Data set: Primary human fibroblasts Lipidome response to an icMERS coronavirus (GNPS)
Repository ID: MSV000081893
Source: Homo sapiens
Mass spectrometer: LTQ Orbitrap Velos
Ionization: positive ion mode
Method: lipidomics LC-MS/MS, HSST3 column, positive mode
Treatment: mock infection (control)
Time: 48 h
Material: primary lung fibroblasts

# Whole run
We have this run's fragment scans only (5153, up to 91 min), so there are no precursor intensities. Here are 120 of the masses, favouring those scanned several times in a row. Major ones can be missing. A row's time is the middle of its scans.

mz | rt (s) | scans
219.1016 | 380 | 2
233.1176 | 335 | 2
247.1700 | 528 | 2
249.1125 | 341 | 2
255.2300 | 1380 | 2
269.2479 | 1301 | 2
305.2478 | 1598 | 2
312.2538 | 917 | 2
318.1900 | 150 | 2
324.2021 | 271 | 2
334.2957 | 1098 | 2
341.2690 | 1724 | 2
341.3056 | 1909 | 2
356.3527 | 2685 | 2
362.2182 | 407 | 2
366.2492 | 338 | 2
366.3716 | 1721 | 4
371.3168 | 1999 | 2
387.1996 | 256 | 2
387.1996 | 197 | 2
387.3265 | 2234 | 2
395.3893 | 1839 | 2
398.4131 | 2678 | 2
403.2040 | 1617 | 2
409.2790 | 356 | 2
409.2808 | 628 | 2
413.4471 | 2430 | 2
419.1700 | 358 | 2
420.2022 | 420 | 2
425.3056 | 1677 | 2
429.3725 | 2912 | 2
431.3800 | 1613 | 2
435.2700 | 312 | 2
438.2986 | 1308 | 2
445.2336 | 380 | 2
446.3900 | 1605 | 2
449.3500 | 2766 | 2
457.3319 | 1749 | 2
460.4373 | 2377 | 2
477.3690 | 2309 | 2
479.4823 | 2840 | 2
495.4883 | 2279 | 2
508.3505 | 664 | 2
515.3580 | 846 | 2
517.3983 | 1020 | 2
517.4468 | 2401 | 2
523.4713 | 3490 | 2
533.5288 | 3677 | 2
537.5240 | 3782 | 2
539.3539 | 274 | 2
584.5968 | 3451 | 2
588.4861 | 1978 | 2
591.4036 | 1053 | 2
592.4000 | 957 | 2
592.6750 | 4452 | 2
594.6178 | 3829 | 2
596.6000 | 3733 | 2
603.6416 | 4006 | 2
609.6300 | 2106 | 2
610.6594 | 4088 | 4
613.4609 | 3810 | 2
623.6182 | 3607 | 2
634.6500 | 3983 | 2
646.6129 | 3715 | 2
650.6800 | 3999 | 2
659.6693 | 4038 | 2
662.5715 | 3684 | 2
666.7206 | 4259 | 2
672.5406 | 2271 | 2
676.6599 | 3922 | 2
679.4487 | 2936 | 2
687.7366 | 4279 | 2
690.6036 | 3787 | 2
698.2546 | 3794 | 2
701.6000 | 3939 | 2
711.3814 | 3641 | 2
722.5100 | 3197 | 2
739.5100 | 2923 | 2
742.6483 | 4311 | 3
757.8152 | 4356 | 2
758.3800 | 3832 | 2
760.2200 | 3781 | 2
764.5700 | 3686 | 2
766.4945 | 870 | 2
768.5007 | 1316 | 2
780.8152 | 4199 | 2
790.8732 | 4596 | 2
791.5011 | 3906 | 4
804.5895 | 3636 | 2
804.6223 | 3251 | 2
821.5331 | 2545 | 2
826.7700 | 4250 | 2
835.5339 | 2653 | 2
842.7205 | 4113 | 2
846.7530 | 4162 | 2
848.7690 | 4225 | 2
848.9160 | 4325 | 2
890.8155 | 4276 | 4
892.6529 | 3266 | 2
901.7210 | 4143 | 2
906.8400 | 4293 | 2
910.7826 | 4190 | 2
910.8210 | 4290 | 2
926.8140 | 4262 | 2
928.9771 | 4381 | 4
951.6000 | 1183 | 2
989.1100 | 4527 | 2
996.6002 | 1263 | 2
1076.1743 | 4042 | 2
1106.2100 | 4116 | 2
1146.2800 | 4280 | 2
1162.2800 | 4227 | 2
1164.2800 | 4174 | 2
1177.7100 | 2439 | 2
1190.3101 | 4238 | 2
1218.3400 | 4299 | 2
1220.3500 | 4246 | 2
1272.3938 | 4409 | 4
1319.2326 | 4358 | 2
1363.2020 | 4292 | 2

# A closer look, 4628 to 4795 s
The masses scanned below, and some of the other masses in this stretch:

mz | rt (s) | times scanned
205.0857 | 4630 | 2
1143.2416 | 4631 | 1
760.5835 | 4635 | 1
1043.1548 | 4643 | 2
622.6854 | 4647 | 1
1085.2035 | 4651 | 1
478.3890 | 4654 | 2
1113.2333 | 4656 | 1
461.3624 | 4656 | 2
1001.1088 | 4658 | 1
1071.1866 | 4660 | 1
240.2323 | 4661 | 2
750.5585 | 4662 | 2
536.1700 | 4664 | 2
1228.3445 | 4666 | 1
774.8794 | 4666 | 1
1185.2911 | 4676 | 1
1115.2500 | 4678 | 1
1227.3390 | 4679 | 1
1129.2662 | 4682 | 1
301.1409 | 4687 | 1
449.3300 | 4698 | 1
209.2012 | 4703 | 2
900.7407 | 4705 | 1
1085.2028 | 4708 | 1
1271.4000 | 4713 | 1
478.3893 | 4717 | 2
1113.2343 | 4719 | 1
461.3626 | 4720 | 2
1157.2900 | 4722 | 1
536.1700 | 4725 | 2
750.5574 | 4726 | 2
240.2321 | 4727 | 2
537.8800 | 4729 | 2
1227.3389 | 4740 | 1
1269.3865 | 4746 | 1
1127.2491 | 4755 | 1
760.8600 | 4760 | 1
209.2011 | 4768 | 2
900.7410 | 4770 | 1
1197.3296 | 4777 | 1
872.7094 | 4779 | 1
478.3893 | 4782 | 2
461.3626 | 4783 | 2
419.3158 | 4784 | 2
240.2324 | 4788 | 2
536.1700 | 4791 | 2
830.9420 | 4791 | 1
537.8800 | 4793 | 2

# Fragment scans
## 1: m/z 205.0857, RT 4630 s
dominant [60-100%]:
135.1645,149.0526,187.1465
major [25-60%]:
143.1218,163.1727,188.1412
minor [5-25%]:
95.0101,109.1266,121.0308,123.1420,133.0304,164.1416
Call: Tentative composition C12H13O3+. This scan alone may not settle the call. Some main peaks are unassigned, so the spectrum may be mixed.

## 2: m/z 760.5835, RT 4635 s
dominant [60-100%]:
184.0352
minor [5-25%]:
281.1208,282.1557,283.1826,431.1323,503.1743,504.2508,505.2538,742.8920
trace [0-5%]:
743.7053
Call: Ion formula C42H83NO8P+; adduct and structure open. Estimated probability 0.95.
Peak formulas, by exact mass: 184.0352 = C8H8O5+•

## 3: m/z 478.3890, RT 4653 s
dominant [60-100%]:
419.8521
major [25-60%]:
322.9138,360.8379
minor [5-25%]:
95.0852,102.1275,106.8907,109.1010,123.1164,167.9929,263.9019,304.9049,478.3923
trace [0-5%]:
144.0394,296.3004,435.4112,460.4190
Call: Tentative composition C29H52NO4+. Another ion of the same compound would help confirm this. Some main peaks are unassigned, so the spectrum may be mixed.

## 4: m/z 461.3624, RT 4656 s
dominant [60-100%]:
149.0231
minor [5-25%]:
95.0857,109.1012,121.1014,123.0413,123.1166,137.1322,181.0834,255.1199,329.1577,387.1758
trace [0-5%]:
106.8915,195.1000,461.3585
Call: Ion C29H49O4+, likely [M+H]+ of C29H48O4; structure open. Estimated probability 0.91. Class: Benzene and substituted derivatives. This scan alone may not settle the call.
Chance of each structure for C29H48O4 [M+H]+: 1-O-decyl 2-O-undecyl benzene-1,2-dicarboxylate, CCCCCCCCCCCOC(=O)c1ccccc1C(=O)OCCCCCCCCCC: 0.22 | CCCCCCCCCCCCCCOC(=O)c1ccccc1C(=O)OC(C(C)C)C(C)C: 0.04 | 2-O-heptan-2-yl 1-O-tetradecyl benzene-1,2-dicarboxylate, CCCCCCCCCCCCCCOC(=O)c1ccccc1C(=O)OC(C)CCCCC: 0.03 | 1-O-decyl 2-O-(9-methyldecyl) benzene-1,2-dicarboxylate, CCCCCCCCCCOC(=O)c1ccccc1C(=O)OCCCCCCCCC(C)C: 0.03 | not listed: 0.68
Peak formulas, by exact mass: 461.3585 = C29H49O4+ (precursor) | 195.1000 = C11H15O3+ | 149.0231 = C8H5O3+ | 137.1322 = C10H17+ | 123.1166 = C9H15+ | 121.1014 = C9H13+ | 109.1012 = C8H13+ | 95.0857 = C7H11+

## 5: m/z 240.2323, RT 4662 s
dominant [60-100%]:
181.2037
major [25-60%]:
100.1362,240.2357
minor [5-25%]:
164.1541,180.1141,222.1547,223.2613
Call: Tentative composition C15H30NO+. This scan alone may not settle the call. Some main peaks are unassigned, so the spectrum may be mixed.

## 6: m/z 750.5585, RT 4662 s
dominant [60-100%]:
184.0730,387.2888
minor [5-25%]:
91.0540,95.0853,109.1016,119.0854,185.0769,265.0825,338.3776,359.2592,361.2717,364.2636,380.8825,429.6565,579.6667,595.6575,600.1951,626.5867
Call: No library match. No confident formula. Small ions: 119.0854 C9H11+, 109.1016 C8H13+, 95.0853 C7H11+, 91.0540 C7H7+.

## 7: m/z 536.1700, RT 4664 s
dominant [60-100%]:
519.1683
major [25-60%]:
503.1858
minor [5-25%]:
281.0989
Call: Likely siloxane background ion. This scan alone may not settle the call. Estimated probability 0.93.

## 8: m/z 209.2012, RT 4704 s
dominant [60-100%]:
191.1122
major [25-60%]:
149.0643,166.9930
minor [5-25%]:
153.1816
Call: Ion formula C13H25N2+; adduct and structure open. This scan alone may not settle the call. Some main peaks are unassigned, so the spectrum may be mixed.

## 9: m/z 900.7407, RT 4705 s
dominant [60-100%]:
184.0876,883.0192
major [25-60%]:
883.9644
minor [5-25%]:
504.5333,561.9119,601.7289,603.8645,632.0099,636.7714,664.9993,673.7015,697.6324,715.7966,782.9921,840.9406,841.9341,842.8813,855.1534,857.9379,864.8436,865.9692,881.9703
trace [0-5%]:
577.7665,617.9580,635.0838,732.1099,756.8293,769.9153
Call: Tentative composition C52H103NO8P+.

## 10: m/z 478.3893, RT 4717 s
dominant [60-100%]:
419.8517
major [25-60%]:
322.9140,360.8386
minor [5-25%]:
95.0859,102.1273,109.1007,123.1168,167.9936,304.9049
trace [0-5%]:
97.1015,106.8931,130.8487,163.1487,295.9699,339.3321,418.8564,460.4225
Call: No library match. No confident formula. Small ions: 123.1168 C9H15+, 109.1007 C8H13+, 102.1273 C6H16N+, 95.0859 C7H11+.

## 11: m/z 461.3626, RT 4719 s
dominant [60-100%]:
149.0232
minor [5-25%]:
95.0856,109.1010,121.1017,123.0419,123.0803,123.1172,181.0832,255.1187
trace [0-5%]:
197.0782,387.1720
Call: Ion C29H49O4+, likely [M+H]+ of C29H48O4; structure open. This scan alone may not settle the call. Estimated probability 0.78.
Chance of each structure for C29H48O4 [M+H]+: 1-O-decyl 2-O-undecyl benzene-1,2-dicarboxylate, CCCCCCCCCCCOC(=O)c1ccccc1C(=O)OCCCCCCCCCC: 0.11 | 2-henicosoxycarbonylbenzoic acid, CCCCCCCCCCCCCCCCCCCCCOC(=O)c1ccccc1C(=O)O: 0.10 | not listed: 0.79
Peak formulas, by exact mass: 149.0232 = C8H5O3+ | 123.1172 = C9H15+ | 123.0803 = C8H11O+ | 121.1017 = C9H13+ | 109.1010 = C8H13+ | 95.0856 = C7H11+

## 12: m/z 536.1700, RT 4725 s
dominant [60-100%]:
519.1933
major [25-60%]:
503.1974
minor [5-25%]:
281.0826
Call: Likely siloxane background ion. This scan alone may not settle the call. Estimated probability 0.93.

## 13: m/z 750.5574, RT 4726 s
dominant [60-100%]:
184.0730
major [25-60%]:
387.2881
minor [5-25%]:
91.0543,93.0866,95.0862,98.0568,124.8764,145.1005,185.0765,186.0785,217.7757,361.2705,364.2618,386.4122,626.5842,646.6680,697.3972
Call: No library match. No confident formula. Small ions: 95.0862 C7H11+, 91.0543 C7H7+.

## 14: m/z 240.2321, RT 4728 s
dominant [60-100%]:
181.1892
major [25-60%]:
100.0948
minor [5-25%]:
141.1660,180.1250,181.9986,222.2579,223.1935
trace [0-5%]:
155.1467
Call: Tentative composition C15H30NO+. This scan alone may not settle the call. Some main peaks are unassigned, so the spectrum may be mixed.

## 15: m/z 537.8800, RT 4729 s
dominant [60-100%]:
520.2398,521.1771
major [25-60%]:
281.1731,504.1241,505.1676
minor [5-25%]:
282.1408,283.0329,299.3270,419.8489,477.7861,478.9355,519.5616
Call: Likely inorganic or metal-containing ion. This scan alone may not settle the call. Estimated probability 0.78.

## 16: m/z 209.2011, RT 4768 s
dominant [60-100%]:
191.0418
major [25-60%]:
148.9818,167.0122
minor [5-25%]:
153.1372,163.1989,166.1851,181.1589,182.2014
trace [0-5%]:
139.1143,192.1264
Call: Ion formula C13H25N2+; adduct and structure open. This scan alone may not settle the call. Some main peaks are unassigned, so the spectrum may be mixed.

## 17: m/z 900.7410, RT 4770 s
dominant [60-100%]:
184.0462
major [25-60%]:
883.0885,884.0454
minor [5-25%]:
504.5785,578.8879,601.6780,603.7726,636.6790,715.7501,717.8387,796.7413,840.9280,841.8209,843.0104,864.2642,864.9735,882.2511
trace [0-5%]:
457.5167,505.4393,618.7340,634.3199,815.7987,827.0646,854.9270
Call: Tentative composition C52H103NO8P+. This scan alone may not settle the call.

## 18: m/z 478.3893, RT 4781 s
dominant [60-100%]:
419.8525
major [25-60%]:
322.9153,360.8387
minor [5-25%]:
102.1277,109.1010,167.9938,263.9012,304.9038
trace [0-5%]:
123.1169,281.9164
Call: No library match. No confident formula. Small ions: 109.1010 C8H13+, 102.1277 C6H16N+.

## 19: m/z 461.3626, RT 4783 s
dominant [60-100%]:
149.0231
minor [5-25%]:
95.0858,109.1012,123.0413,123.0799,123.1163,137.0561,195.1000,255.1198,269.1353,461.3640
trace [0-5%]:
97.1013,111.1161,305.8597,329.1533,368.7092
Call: Ion C29H49O4+, likely [M+H]+ of C29H48O4; structure open. This scan alone may not settle the call. Estimated probability 0.91.
Chance of each structure for C29H48O4 [M+H]+: 1-O-decyl 2-O-undecyl benzene-1,2-dicarboxylate, CCCCCCCCCCCOC(=O)c1ccccc1C(=O)OCCCCCCCCCC: 0.22 | CCCCCCCCCCCCCCOC(=O)c1ccccc1C(=O)OC(C(C)C)C(C)C: 0.04 | 2-O-heptan-2-yl 1-O-tetradecyl benzene-1,2-dicarboxylate, CCCCCCCCCCCCCCOC(=O)c1ccccc1C(=O)OC(C)CCCCC: 0.03 | 1-O-decyl 2-O-(9-methyldecyl) benzene-1,2-dicarboxylate, CCCCCCCCCCOC(=O)c1ccccc1C(=O)OCCCCCCCCC(C)C: 0.03 | not listed: 0.68
Peak formulas, by exact mass: 461.3640 = C29H49O4+ (precursor) | 195.1000 = C11H15O3+ | 149.0231 = C8H5O3+ | 123.1163 = C9H15+ | 123.0799 = C8H11O+ | 111.1161 = C8H15+ | 109.1012 = C8H13+ | 97.1013 = C7H13+ | 95.0858 = C7H11+

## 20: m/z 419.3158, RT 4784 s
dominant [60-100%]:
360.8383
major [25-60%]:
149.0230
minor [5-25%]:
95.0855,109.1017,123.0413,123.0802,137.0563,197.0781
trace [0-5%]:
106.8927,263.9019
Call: Ion C26H43O4+, likely [M+H]+ of C26H42O4; structure open. Some main peaks are unassigned, so the spectrum may be mixed.

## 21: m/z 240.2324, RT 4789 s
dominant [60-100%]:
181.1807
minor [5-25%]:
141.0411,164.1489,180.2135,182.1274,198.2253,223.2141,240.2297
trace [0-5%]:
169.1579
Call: Tentative composition C15H30NO+.

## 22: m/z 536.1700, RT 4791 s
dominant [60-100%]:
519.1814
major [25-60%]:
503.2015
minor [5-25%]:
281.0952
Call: Likely siloxane background ion. This scan alone may not settle the call. Estimated probability 0.93.

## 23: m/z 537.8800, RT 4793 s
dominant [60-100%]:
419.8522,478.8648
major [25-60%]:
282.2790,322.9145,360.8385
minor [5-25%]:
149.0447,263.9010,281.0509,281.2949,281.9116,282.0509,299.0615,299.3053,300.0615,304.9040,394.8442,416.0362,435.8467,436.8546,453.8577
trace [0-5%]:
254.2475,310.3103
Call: Likely inorganic or metal-containing ion. Estimated probability 0.80.

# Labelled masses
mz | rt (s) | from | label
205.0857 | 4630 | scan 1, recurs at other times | tentatively C12H13O3+ (the spectrum may be mixed) (perhaps background, or a peak's tail)
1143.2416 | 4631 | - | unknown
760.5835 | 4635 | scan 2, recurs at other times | C42H83NO8P+ (perhaps background, or a peak's tail)
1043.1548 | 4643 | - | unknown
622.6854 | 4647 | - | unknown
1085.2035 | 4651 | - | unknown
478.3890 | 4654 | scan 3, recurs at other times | tentatively C29H52NO4+ (the spectrum may be mixed) (perhaps background, or a peak's tail)
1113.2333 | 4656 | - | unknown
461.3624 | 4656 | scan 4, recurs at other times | probably C29H48O4 [M+H]+ (perhaps background, or a peak's tail)
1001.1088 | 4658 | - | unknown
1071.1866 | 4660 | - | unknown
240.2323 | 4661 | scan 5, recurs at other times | tentatively C15H30NO+ (the spectrum may be mixed) (perhaps background, or a peak's tail)
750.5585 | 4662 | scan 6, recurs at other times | unknown (perhaps background, or a peak's tail)
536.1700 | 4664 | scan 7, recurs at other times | probably a siloxane background ion (perhaps background, or a peak's tail)
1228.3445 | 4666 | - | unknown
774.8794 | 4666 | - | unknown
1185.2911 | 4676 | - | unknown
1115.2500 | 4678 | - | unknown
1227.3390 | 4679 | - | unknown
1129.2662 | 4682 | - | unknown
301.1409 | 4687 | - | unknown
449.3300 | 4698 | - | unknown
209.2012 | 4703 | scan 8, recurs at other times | probably C13H25N2+ (the spectrum may be mixed) (perhaps background, or a peak's tail)
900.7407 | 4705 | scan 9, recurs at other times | tentatively C52H103NO8P+ (perhaps background, or a peak's tail)
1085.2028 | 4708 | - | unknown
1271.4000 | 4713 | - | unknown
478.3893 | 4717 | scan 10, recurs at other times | unknown (perhaps background, or a peak's tail)
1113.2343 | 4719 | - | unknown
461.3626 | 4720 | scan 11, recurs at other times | probably C29H48O4 [M+H]+ (perhaps background, or a peak's tail)
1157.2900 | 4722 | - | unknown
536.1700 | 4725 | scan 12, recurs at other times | probably a siloxane background ion (perhaps background, or a peak's tail)
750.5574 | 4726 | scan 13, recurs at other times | unknown (perhaps background, or a peak's tail)
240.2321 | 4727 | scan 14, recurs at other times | tentatively C15H30NO+ (the spectrum may be mixed) (perhaps background, or a peak's tail)
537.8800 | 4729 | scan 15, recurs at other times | probably an inorganic or metal-containing ion (perhaps background, or a peak's tail)
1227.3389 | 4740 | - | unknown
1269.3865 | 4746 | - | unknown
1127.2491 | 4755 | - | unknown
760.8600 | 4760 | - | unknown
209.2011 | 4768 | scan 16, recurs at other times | probably C13H25N2+ (the spectrum may be mixed) (perhaps background, or a peak's tail)
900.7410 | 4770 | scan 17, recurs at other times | tentatively C52H103NO8P+ (perhaps background, or a peak's tail)
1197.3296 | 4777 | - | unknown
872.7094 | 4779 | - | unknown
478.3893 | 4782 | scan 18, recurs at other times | unknown (perhaps background, or a peak's tail)
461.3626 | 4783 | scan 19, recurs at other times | probably C29H48O4 [M+H]+ (perhaps background, or a peak's tail)
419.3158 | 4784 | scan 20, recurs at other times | probably C26H42O4 [M+H]+ (the spectrum may be mixed) (perhaps background, or a peak's tail)
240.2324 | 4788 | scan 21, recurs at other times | tentatively C15H30NO+ (perhaps background, or a peak's tail)
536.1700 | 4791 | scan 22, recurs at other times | probably a siloxane background ion (perhaps background, or a peak's tail)
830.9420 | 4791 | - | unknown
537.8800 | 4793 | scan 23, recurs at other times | probably an inorganic or metal-containing ion (perhaps background, or a peak's tail)